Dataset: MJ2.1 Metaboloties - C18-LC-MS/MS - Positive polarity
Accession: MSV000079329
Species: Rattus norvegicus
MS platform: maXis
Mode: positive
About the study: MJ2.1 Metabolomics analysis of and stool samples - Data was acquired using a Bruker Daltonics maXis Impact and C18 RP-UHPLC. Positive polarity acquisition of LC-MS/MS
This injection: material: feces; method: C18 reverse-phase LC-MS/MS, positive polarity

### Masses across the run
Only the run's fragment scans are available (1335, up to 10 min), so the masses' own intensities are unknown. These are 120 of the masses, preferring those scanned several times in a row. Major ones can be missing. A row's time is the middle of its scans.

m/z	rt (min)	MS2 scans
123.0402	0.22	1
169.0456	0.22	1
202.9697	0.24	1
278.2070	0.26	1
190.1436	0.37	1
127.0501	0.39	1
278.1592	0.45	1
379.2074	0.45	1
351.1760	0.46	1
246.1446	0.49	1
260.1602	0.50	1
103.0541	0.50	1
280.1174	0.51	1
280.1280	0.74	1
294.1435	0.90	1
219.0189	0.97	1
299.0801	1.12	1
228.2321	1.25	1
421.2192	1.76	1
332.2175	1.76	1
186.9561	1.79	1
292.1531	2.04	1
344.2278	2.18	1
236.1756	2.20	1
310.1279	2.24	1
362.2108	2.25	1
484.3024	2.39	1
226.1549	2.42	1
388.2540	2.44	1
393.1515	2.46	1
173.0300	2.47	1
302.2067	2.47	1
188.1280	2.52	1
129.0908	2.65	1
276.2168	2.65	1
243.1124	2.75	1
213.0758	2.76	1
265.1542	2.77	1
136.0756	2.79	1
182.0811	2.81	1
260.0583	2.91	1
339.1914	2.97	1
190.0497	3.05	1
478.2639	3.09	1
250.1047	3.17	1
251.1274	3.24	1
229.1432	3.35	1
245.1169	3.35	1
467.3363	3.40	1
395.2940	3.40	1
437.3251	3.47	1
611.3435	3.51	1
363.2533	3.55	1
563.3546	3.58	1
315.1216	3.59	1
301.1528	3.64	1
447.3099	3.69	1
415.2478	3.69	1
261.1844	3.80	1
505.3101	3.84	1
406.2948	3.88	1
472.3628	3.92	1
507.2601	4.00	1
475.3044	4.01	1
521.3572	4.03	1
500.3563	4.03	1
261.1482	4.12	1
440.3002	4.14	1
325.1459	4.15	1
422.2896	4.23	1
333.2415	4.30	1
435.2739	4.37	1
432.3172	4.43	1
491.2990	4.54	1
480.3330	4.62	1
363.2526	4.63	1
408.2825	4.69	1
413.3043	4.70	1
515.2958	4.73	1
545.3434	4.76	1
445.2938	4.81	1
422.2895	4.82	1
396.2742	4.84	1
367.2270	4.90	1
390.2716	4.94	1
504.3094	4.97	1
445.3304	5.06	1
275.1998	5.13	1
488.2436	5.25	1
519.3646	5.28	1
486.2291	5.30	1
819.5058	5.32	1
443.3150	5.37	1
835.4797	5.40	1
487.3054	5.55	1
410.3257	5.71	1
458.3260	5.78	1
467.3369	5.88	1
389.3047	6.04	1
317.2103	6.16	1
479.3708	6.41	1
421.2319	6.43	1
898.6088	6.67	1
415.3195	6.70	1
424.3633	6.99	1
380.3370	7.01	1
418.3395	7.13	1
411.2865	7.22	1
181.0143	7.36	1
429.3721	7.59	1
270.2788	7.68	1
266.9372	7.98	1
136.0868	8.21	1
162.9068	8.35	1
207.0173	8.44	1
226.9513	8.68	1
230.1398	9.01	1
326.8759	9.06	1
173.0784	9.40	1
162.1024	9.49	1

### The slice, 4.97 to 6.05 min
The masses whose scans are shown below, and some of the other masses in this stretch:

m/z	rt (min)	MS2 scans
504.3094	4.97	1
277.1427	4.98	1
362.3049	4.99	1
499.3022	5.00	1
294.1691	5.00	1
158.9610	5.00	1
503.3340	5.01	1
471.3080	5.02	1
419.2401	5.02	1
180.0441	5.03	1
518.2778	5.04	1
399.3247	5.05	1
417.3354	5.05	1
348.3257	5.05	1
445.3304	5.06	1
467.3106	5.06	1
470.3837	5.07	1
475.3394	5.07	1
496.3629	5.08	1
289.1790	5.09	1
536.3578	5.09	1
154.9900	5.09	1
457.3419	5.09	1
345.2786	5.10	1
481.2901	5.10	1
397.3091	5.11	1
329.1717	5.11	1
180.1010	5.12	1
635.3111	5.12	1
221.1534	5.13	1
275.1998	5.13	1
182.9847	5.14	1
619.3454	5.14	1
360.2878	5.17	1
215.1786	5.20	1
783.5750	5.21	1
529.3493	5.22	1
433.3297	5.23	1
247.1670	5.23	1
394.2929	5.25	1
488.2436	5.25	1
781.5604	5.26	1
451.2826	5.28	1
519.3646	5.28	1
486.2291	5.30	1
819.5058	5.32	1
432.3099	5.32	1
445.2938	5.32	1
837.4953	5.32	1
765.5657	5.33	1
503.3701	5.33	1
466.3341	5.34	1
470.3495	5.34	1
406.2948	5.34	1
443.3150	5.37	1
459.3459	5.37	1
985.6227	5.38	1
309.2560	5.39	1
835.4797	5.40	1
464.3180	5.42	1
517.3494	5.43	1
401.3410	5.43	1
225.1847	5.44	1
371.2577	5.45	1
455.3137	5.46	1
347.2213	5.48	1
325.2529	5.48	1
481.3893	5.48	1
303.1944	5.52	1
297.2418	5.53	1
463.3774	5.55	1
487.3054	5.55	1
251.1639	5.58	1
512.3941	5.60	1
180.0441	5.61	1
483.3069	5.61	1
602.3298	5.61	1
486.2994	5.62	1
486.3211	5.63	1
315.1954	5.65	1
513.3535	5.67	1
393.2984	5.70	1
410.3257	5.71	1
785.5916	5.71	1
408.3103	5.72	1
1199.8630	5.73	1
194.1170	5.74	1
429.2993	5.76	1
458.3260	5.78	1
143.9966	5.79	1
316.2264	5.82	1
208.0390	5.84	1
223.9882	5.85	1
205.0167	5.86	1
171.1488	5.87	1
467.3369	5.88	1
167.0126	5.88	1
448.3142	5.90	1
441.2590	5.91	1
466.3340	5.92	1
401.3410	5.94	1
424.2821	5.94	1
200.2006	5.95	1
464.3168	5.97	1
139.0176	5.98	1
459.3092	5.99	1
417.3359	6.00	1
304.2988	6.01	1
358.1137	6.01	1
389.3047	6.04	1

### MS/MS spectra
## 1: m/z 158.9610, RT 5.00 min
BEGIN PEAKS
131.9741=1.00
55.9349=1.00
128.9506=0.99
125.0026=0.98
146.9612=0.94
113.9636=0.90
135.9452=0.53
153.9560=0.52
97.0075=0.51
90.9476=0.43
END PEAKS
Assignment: Likely inorganic or metal-containing ion.

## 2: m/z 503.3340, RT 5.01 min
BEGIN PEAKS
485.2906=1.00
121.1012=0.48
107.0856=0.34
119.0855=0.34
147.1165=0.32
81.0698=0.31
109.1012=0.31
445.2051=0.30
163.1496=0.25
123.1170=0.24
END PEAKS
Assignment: Tentative composition C28H48NaO6+. This scan alone may not settle the call.
Candidates for C28H48O6 [M+Na]+, with the chance of each:
Brassinolide, CC(C)C(C)C(O)C(O)C(C)C1CCC2C3COC(=O)C4CC(O)C(O)CC4(C)C3CCC12C (31%)
none of these (69%)
Annotated peaks:
81.0698 C6H9+
107.0856 C8H11+
109.1012 C8H13+
119.0855 C9H11+
121.1012 C9H13+
123.1170 C9H15+
147.1165 C11H15+

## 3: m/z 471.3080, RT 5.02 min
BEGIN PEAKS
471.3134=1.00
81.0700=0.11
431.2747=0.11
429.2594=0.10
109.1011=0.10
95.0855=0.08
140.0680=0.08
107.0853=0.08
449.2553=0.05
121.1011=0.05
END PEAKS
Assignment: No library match. Candidate ion formulas, none certain: C24H43N2O7+, score 0.20. Low-mass fragments fit 121.1011 C9H13+, 109.1011 C8H13+, 107.0853 C8H11+, 95.0855 C7H11+, 81.0700 C6H9+.

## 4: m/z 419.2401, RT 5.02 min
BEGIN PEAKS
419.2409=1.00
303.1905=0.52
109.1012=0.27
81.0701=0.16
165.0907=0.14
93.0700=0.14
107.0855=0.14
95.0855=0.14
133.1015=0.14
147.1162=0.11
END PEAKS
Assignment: Likely formula C22H36O6 ([M+Na]+, ion C22H36NaO6+).
Annotated peaks:
81.0701 C6H9+
93.0700 C7H9+
95.0855 C7H11+
107.0855 C8H11+
109.1012 C8H13+
133.1015 C10H13+
147.1162 C11H15+
165.0907 C10H13O2+
419.2409 precursor

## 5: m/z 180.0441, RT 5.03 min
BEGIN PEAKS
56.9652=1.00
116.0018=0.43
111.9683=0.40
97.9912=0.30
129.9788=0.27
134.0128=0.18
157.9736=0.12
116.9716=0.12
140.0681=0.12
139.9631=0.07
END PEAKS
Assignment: Reads as calcium adduct ion (CaC6H10N3O+).

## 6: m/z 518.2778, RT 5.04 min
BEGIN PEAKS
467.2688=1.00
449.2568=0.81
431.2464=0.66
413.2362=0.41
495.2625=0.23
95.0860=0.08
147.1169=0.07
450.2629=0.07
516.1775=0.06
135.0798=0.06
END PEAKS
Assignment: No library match. Candidate ion formulas, none certain: C25H44NO8S+, score 0.44. Low-mass fragments fit 147.1169 C11H15+, 95.0860 C7H11+.

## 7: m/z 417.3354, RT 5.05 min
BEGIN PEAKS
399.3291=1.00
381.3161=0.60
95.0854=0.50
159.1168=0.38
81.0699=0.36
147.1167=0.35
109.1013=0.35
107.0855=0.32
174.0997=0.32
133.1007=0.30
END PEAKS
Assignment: The ion is C27H45O3+. Likely class: Steroids and steroid derivatives.
Annotated peaks:
81.0699 C6H9+
95.0854 C7H11+
107.0855 C8H11+
109.1013 C8H13+
133.1007 C10H13+
147.1167 C11H15+
159.1168 C12H15+
381.3161 C27H41O+ (2 H2O lost)

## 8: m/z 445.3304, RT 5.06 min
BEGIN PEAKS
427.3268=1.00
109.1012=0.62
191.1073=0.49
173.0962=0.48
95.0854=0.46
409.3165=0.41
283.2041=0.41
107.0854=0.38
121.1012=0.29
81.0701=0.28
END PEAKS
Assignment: The ion is C28H45O4+. Likely class: Steroids and steroid derivatives.
Annotated peaks:
81.0701 C6H9+
95.0854 C7H11+
107.0854 C8H11+
109.1012 C8H13+
121.1012 C9H13+
173.0962 C12H13O+
191.1073 C12H15O2+

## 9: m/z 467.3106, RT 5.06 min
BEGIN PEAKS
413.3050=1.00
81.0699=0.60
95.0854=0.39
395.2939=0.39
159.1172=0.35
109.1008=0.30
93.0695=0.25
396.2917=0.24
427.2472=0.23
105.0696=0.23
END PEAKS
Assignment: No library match. No confident formula. Low-mass fragments fit 159.1172 C12H15+, 109.1008 C8H13+, 105.0696 C8H9+, 95.0854 C7H11+, 93.0695 C7H9+, 81.0699 C6H9+.

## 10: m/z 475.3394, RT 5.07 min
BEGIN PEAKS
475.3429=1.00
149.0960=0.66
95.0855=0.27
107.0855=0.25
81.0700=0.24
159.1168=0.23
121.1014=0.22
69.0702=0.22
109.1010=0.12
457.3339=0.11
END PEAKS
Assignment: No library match. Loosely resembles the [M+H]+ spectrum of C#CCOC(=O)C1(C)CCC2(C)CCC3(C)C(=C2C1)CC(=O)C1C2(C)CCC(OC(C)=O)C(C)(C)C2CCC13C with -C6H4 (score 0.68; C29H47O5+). Candidate ion formulas, none certain: C29H47O5+, score 0.29. Low-mass fragments fit 159.1168 C12H15+, 149.0960 C10H13O+, 121.1014 C9H13+, 109.1010 C8H13+, 107.0855 C8H11+, 95.0855 C7H11+, 81.0700 C6H9+, 69.0702 C5H9+.

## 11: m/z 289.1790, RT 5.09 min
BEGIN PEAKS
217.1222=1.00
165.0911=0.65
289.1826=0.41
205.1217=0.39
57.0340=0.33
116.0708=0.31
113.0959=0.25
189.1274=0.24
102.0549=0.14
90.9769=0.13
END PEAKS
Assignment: Tentative composition C18H25O3+.
Annotated peaks:
57.0340 C3H5O+
113.0959 C7H13O+
165.0911 C10H13O2+
189.1274 C13H17O+
205.1217 C13H17O2+ (C5H8O lost)
217.1222 C14H17O2+ (C4H8O lost)
289.1826 precursor

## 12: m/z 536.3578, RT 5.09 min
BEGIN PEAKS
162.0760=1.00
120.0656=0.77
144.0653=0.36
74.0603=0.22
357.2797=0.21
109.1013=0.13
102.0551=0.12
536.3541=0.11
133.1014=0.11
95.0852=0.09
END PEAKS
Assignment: [M+H]+ of C30H49NO7; best candidate, uncertain: CC(=O)OC(C)C(NC1CCC2(C)C(C1)CC(O)C1C2CCC2(C)C(C(C)CCC(=O)O)CCC12)C(=O)O. Likely class: Steroids and steroid derivatives.
Candidates for C30H49NO7 [M+H]+, with the chance of each:
CC(=O)OC(C)C(NC1CCC2(C)C(C1)CC(O)C1C2CCC2(C)C(C(C)CCC(=O)O)CCC12)C(=O)O (55%)
none of these (45%)
Annotated peaks:
74.0603 C3H8NO+
95.0852 C7H11+
102.0551 C4H8NO2+
109.1013 C8H13+
120.0656 C4H10NO3+
133.1014 C10H13+
144.0653 C6H10NO3+
162.0760 C6H12NO4+
357.2797 C24H37O2+
536.3541 precursor

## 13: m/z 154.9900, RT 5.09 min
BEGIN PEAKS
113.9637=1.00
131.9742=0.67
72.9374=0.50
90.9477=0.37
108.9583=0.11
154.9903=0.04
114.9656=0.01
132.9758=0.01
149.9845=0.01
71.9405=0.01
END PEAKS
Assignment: Likely inorganic or metal-containing ion.

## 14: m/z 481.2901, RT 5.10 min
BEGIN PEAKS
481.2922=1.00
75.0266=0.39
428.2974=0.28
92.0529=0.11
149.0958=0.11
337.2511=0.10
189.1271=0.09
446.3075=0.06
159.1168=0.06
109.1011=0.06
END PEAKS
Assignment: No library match. No confident formula. Low-mass fragments fit 159.1168 C12H15+, 149.0958 C10H13O+, 109.1011 C8H13+.

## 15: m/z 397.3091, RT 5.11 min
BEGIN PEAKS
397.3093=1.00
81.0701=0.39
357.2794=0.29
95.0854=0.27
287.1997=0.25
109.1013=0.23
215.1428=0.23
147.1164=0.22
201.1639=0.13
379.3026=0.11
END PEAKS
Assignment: Tentative composition C27H41O2+. Likely class: Steroids and steroid derivatives.
Annotated peaks:
81.0701 C6H9+
95.0854 C7H11+
109.1013 C8H13+
147.1164 C11H15+
201.1639 C15H21+
215.1428 C15H19O+
287.1997 C19H27O2+
357.2794 C24H37O2+ (C3H4 lost)
397.3093 precursor

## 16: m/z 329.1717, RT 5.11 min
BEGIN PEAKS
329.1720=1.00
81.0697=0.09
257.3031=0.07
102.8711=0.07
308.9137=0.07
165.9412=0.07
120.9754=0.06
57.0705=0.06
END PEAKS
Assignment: Tentative composition C18H26NaO4+. This scan alone may not settle the call.

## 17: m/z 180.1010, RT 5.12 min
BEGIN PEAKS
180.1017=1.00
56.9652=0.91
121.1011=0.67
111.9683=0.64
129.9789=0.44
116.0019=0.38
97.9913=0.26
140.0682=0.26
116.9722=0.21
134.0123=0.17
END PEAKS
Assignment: Tentative composition C10H14NO2+. This scan alone may not settle the call. Some main peaks are unassigned, so the spectrum may be mixed.

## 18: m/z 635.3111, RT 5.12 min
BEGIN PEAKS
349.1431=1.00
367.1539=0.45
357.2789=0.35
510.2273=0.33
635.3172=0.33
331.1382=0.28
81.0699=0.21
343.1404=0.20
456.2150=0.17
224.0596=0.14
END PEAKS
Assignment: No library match. No confident formula. Low-mass fragments fit 81.0699 C6H9+.

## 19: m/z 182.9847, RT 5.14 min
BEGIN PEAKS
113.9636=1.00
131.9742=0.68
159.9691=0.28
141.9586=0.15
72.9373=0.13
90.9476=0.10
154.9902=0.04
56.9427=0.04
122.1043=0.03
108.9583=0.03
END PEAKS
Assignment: Likely inorganic or metal-containing ion.

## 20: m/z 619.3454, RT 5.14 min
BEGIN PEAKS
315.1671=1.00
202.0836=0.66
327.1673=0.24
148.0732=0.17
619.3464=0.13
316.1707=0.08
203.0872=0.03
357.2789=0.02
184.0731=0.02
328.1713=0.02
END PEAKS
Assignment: [M+Na]+ of C33H48N4O6, probably Stercobilinogen, CCC1C(=O)NC(Cc2[nH]c(Cc3[nH]c(CC4NC(=O)C(C)C4CC)c(C)c3CCC(=O)O)c(CCC(=O)O)c2C)C1C.
Candidates for C33H48N4O6 [M+Na]+, with the chance of each:
Stercobilinogen, CCC1C(=O)NC(Cc2[nH]c(Cc3[nH]c(CC4NC(=O)C(C)C4CC)c(C)c3CCC(=O)O)c(CCC(=O)O)c2C)C1C (77%)
none of these (23%)
Annotated peaks:
148.0732 C7H11NNaO+
202.0836 C10H13NNaO2+
619.3464 precursor

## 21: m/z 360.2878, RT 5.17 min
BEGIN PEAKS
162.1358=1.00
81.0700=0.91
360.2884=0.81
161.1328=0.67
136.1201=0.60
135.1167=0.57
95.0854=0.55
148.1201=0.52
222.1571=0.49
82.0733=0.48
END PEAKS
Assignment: Tentative composition C23H38NO2+. This scan alone may not settle the call.

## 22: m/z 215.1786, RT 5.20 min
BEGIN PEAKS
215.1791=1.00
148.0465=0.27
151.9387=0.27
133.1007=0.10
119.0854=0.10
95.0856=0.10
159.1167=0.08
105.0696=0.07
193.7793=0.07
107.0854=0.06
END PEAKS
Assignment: Tentative composition C16H23+. This scan alone may not settle the call.

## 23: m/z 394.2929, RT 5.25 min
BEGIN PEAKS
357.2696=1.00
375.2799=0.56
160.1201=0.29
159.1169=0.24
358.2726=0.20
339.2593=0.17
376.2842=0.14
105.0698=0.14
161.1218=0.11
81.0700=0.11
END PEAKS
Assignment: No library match. No confident formula. Low-mass fragments fit 159.1169 C12H15+, 105.0698 C8H9+, 81.0700 C6H9+.

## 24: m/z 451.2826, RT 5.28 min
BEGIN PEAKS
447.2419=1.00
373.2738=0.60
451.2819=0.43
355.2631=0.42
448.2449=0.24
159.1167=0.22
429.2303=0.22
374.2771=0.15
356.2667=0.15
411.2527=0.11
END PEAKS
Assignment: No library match. No confident formula. Low-mass fragments fit 159.1167 C12H15+.

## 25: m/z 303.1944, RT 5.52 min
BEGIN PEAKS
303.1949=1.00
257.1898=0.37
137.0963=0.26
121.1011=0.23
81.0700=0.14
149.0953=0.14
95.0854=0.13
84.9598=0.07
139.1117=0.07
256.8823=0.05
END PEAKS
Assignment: [M+H]+ of C19H26O3; a weak lead is Allethrin, C=CCC1=C(C)C(OC(=O)C2C(C=C(C)C)C2(C)C)CC1=O or something close to it.
Candidates for C19H26O3 [M+H]+, with the chance of each:
Allethrin, C=CCC1=C(C)C(OC(=O)C2C(C=C(C)C)C2(C)C)CC1=O (45%)
CC1(C(=O)O)CCCC2(C)C3=CCC4CC3(CCC12)CC4=O (20%)
CC12CCCC3(COC1=O)C1CCC4CC1(CCC23)CC4=O (11%)
COc1cc2c(cc1C)CCC1C(C)(C(=O)O)CCCC21C (3%)
none of these (21%)
Annotated peaks:
81.0700 C6H9+
95.0854 C7H11+
121.1011 C9H13+
137.0963 C9H13O+
139.1117 C9H15O+
149.0953 C10H13O+
257.1898 C18H25O+ (CH2O2 lost)
303.1949 precursor

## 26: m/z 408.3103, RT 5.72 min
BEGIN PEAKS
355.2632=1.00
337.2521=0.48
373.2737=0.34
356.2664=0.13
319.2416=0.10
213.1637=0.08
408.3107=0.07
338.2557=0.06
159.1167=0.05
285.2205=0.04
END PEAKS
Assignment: [M+NH4]+ of C24H38O4; a weak lead is 7alpha-hydroxy-3-oxo-5beta-cholan-24-oate, CC(CCC(=O)O)C1CCC2C3C(O)CC4CC(=O)CCC4(C)C3CCC12C or something close to it. Likely class: Steroids and steroid derivatives.
Annotated peaks:
159.1167 C12H15+
213.1637 C16H21+
319.2416 C24H31+
337.2521 C24H33O+
355.2632 C24H35O2+ (2 H2O + NH3 lost)
373.2737 C24H37O3+ (H2O + NH3 lost)
408.3107 precursor

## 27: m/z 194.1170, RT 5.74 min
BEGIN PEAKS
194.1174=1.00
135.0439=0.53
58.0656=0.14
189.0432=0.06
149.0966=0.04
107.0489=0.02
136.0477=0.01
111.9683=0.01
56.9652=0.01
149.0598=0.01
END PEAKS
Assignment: [M]+ of C11H16NO2; best candidate, uncertain: (4-carboxyphenyl)methyl-trimethylazanium, C[N+](C)(C)Cc1ccc(C(=O)O)cc1.
Candidates for C11H16NO2 [M]+, with the chance of each:
(4-carboxyphenyl)methyl-trimethylazanium, C[N+](C)(C)Cc1ccc(C(=O)O)cc1 (56%)
(3-carboxyphenyl)methyl-trimethylazanium, C[N+](C)(C)Cc1cccc(C(=O)O)c1 (6%)
none of these (38%)
Annotated peaks:
58.0656 C3H8N+
107.0489 C7H7O+ (C4H9NO lost)
135.0439 C8H7O2+ (C3H9N lost)
149.0966 C10H13O+ (CH3NO lost)
194.1174 precursor

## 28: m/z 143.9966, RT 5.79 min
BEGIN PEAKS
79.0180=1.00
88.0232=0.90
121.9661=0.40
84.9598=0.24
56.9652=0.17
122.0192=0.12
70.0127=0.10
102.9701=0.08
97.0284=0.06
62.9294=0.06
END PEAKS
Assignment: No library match. No confident formula. Low-mass fragments fit 97.0284 C5H5O2+, 79.0180 C5H3O+.

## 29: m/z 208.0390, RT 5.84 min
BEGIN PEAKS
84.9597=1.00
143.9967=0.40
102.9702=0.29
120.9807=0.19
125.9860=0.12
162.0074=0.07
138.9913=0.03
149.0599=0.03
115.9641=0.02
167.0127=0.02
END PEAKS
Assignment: Reads as calcium adduct ion (CaC7H10N3O2+).

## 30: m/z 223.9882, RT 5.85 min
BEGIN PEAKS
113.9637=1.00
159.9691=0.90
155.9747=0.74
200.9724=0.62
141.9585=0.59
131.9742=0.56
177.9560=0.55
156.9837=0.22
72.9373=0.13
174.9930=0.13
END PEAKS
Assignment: Likely inorganic or metal-containing ion.

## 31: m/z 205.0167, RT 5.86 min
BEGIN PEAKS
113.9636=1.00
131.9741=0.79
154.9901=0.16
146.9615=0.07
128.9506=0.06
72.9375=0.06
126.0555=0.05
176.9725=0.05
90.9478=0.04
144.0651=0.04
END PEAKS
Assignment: Likely inorganic or metal-containing ion.

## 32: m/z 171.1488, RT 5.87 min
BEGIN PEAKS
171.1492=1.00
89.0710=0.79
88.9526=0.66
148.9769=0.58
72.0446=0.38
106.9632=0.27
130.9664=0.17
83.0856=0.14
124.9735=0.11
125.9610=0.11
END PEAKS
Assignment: Likely formula C9H18N2O ([M+H]+, ion C9H19N2O+).

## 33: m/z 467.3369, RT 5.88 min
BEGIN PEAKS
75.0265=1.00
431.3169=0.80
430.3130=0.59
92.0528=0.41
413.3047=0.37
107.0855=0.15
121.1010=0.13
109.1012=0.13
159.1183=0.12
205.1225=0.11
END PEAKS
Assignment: Tentative composition C27H48NO3S+. The selected precursor is its M+1 isotope peak.

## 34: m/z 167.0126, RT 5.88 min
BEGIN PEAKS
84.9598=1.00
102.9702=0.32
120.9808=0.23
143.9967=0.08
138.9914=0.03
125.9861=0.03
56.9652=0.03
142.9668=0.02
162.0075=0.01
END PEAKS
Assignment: Likely inorganic or metal-containing ion.

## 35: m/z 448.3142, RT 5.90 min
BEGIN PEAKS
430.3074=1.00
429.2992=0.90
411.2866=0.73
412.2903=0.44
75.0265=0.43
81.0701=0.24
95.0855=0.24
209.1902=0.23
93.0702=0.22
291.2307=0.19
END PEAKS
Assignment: Tentative composition C27H43O5+. The selected precursor is its M+1 isotope peak.

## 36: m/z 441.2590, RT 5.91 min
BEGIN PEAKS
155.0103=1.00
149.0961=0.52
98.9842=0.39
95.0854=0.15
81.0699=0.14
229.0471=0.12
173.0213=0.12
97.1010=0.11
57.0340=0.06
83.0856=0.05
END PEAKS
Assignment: Tentatively the lipid LPG O-14:1 (C20H41O8P, [M+H]+).
Annotated peaks:
57.0340 C3H5O+
81.0699 C6H9+
83.0856 C6H11+
95.0854 C7H11+
97.1010 C7H13+
98.9842 H4O4P+
149.0961 C10H13O+
155.0103 C3H8O5P+
173.0213 C3H10O6P+
229.0471 C6H14O7P+

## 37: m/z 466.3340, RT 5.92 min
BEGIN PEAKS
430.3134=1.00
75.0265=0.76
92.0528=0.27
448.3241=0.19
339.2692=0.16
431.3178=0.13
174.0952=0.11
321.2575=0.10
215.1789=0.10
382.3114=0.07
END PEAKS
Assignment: [M+H]+ of C27H47NO3S; a weak lead is CSCCNC(=O)CCC(C)C1CCC2C3CCC4CC(O)CCC4(C)C3CC(O)C12C or something close to it. Likely class: Steroids and steroid derivatives.
Candidates for C27H47NO3S [M+H]+, with the chance of each:
CSCCNC(=O)CCC(C)C1CCC2C3CCC4CC(O)CCC4(C)C3CC(O)C12C (25%)
CSCCNC(=O)CCC(C)C1CCC2C3C(O)CC4CC(O)CCC4(C)C3CCC12C (19%)
none of these (56%)
Annotated peaks:
75.0265 C3H7S+
92.0528 C3H10NS+
174.0952 C8H16NOS+
215.1789 C16H23+
321.2575 C24H33+
339.2692 C24H35O+
382.3114 C26H40NO+
430.3134 C27H44NOS+ (2 H2O lost)
448.3241 C27H46NO2S+ (H2O lost)

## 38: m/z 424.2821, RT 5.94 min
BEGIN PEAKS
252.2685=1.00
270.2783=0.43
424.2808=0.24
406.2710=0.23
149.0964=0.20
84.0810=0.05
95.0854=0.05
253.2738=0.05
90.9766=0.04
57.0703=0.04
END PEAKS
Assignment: Likely formula C20H42NO6P ([M+H]+, ion C20H43NO6P+). Likely class: Glycerophospholipids.
Annotated peaks:
84.0810 C5H10N+
95.0854 C7H11+
149.0964 C10H13O+
252.2685 C17H34N+
270.2783 C17H36NO+
406.2710 C20H41NO5P+ (H2O lost)
424.2808 precursor

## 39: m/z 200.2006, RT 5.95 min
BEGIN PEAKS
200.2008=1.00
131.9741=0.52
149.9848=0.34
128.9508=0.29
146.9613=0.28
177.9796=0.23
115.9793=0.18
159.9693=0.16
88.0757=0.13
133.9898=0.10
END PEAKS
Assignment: The ion is C12H26NO+. This scan alone may not settle the call. Some main peaks are unassigned, so the spectrum may be mixed.

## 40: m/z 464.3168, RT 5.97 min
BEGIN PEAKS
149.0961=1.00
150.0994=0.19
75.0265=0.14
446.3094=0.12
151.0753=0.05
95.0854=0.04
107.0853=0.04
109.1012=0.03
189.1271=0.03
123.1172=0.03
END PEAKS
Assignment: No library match. Candidate ion formulas, none certain: C27H46NO3S+, score 0.23. Low-mass fragments fit 149.0961 C10H13O+.

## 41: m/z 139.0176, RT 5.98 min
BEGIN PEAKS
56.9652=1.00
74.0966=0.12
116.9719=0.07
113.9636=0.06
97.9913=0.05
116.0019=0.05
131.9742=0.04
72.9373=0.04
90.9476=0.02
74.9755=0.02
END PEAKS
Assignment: Likely inorganic or metal-containing ion.

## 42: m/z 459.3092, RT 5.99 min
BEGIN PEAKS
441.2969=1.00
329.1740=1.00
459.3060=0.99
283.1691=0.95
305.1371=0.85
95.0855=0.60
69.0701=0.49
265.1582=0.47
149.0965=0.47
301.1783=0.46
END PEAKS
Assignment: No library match. Candidate ion formulas, none certain: C22H44N4O4P+, score 0.11. Low-mass fragments fit 149.0965 C10H13O+, 95.0855 C7H11+, 69.0701 C5H9+.

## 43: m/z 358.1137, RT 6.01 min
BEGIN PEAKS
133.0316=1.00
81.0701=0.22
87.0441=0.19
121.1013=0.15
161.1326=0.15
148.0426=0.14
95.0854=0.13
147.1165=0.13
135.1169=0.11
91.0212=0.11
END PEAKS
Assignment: Tentative composition C16H24NO4S2+.
Annotated peaks:
81.0701 C6H9+
87.0441 C4H7O2+
91.0212 C3H7OS+
95.0854 C7H11+
121.1013 C9H13+
133.0316 C5H9O2S+
135.1169 C10H15+
147.1165 C11H15+
148.0426 C5H10NO2S+
161.1326 C12H17+

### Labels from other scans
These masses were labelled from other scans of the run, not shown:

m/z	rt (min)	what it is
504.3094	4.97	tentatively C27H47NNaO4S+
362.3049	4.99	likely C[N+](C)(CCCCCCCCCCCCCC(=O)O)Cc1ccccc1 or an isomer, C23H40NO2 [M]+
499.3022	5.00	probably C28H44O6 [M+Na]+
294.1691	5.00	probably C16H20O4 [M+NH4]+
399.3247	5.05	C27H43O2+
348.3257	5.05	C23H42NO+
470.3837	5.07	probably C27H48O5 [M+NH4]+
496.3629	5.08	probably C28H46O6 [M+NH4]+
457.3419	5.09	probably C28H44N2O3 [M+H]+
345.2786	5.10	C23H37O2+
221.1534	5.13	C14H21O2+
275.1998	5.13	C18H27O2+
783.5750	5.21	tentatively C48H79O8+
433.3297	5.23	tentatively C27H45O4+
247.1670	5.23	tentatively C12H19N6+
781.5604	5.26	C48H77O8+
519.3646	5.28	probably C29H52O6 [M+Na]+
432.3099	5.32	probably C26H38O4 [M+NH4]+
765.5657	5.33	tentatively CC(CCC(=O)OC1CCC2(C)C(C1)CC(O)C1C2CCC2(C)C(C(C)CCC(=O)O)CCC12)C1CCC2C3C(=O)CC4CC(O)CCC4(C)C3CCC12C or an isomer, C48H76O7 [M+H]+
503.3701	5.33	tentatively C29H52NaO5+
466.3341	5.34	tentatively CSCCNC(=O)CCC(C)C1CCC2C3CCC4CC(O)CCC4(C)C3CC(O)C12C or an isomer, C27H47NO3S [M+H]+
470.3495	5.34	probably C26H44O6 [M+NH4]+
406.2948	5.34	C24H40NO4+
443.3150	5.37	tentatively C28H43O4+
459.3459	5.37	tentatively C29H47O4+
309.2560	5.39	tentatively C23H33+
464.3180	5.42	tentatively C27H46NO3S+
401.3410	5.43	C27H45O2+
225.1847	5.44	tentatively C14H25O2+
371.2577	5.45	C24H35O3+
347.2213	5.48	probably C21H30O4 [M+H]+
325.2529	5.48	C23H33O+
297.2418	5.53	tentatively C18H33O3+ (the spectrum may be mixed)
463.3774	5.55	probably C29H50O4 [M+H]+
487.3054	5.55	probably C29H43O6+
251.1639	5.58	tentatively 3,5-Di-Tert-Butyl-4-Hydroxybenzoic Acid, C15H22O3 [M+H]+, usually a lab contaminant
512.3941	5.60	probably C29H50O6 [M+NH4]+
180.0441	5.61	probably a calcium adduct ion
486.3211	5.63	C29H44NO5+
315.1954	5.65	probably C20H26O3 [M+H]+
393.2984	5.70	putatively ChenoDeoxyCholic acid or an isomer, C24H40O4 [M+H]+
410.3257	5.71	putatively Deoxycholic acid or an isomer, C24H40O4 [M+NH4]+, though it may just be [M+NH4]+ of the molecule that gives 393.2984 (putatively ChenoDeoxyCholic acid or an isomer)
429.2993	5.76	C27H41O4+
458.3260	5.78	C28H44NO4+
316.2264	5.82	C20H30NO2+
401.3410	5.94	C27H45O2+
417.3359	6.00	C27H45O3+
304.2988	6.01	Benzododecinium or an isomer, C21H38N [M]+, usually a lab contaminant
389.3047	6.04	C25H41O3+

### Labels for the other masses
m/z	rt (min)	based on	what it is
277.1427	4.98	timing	probably [M+H]+ of the molecule that gives 294.1691 (C16H20O4)
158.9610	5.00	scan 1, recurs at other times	probably an inorganic or metal-containing ion (perhaps background, or a peak's tail)
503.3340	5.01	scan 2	tentatively C28H48NaO6+
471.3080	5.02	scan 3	not assigned
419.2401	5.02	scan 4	probably C22H36O6 [M+Na]+
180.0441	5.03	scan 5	probably a calcium adduct ion
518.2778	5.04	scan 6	not assigned
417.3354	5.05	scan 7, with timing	probably [M+H-2H2O]+ of the molecule that gives 470.3837 (C27H48O5)
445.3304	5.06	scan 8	C28H45O4+
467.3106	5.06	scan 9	not assigned
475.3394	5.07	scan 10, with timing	probably [M+Na]+ of the molecule that gives 470.3837 (C27H48O5)
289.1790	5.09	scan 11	tentatively C18H25O3+
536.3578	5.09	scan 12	tentatively CC(=O)OC(C)C(NC1CCC2(C)C(C1)CC(O)C1C2CCC2(C)C(C(C)CCC(=O)O)CCC12)C(=O)O, C30H49NO7 [M+H]+
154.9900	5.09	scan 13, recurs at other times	probably an inorganic or metal-containing ion (perhaps background, or a peak's tail)
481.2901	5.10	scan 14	not assigned
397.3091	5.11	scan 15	tentatively C27H41O2+
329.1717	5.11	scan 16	tentatively C18H26NaO4+
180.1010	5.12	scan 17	tentatively C10H14NO2+ (the spectrum may be mixed)
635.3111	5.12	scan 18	not assigned
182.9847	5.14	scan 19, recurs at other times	probably an inorganic or metal-containing ion (perhaps background, or a peak's tail)
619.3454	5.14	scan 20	likely Stercobilinogen, C33H48N4O6 [M+Na]+
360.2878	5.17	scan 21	tentatively C23H38NO2+
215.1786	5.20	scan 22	tentatively C16H23+
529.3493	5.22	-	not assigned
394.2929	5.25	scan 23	not assigned
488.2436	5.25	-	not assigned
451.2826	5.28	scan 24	not assigned
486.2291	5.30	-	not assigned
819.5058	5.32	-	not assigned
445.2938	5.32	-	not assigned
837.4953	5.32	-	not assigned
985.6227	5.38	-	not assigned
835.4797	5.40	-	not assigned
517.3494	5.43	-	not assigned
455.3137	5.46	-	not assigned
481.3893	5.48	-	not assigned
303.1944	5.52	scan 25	tentatively Allethrin or an isomer, C19H26O3 [M+H]+
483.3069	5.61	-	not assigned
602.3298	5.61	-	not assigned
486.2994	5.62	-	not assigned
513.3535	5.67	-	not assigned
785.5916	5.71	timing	probably [2M+H]+ of the molecule that gives 393.2984 (putatively ChenoDeoxyCholic acid or an isomer)
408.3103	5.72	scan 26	tentatively 7alpha-hydroxy-3-oxo-5beta-cholan-24-oate or an isomer, C24H38O4 [M+NH4]+
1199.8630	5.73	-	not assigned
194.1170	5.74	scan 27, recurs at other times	tentatively (4-carboxyphenyl)methyl-trimethylazanium, C11H16NO2 [M]+, usually a lab contaminant (perhaps background, or a peak's tail)
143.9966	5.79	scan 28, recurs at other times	not assigned (perhaps background, or a peak's tail)
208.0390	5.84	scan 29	probably a calcium adduct ion
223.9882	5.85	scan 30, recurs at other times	probably an inorganic or metal-containing ion (perhaps background, or a peak's tail)
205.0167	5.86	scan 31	probably an inorganic or metal-containing ion
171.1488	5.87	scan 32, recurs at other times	probably C9H18N2O [M+H]+ (perhaps background, or a peak's tail)
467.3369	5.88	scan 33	perhaps an isotope peak of C27H48NO3S+
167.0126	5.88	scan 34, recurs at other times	probably an inorganic or metal-containing ion (perhaps background, or a peak's tail)
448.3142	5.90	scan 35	perhaps an isotope peak of C27H43O5+
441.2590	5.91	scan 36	tentatively LPG O-14:1, C20H41O8P [M+H]+
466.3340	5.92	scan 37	tentatively CSCCNC(=O)CCC(C)C1CCC2C3CCC4CC(O)CCC4(C)C3CC(O)C12C or an isomer, C27H47NO3S [M+H]+
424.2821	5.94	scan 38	probably C20H42NO6P [M+H]+
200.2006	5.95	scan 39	probably C12H26NO+ (the spectrum may be mixed)
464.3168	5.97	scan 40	not assigned
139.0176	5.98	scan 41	probably an inorganic or metal-containing ion
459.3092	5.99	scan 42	not assigned
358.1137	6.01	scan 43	tentatively C16H24NO4S2+

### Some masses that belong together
- At 5.00 min, 2 masses probably come from one molecule, C16H20O4: 294.1691 [M+NH4]+ and 277.1427 [M+H]+.
- At 5.07 min, 3 masses probably come from one molecule, C27H48O5: 470.3837 [M+NH4]+, 475.3394 [M+Na]+ and 417.3354 [M+H-2H2O]+.
- At 5.70 min, 2 masses probably come from one molecule, putatively ChenoDeoxyCholic acid or an isomer (C24H40O4): 393.2984 [M+H]+ and 785.5916 [2M+H]+.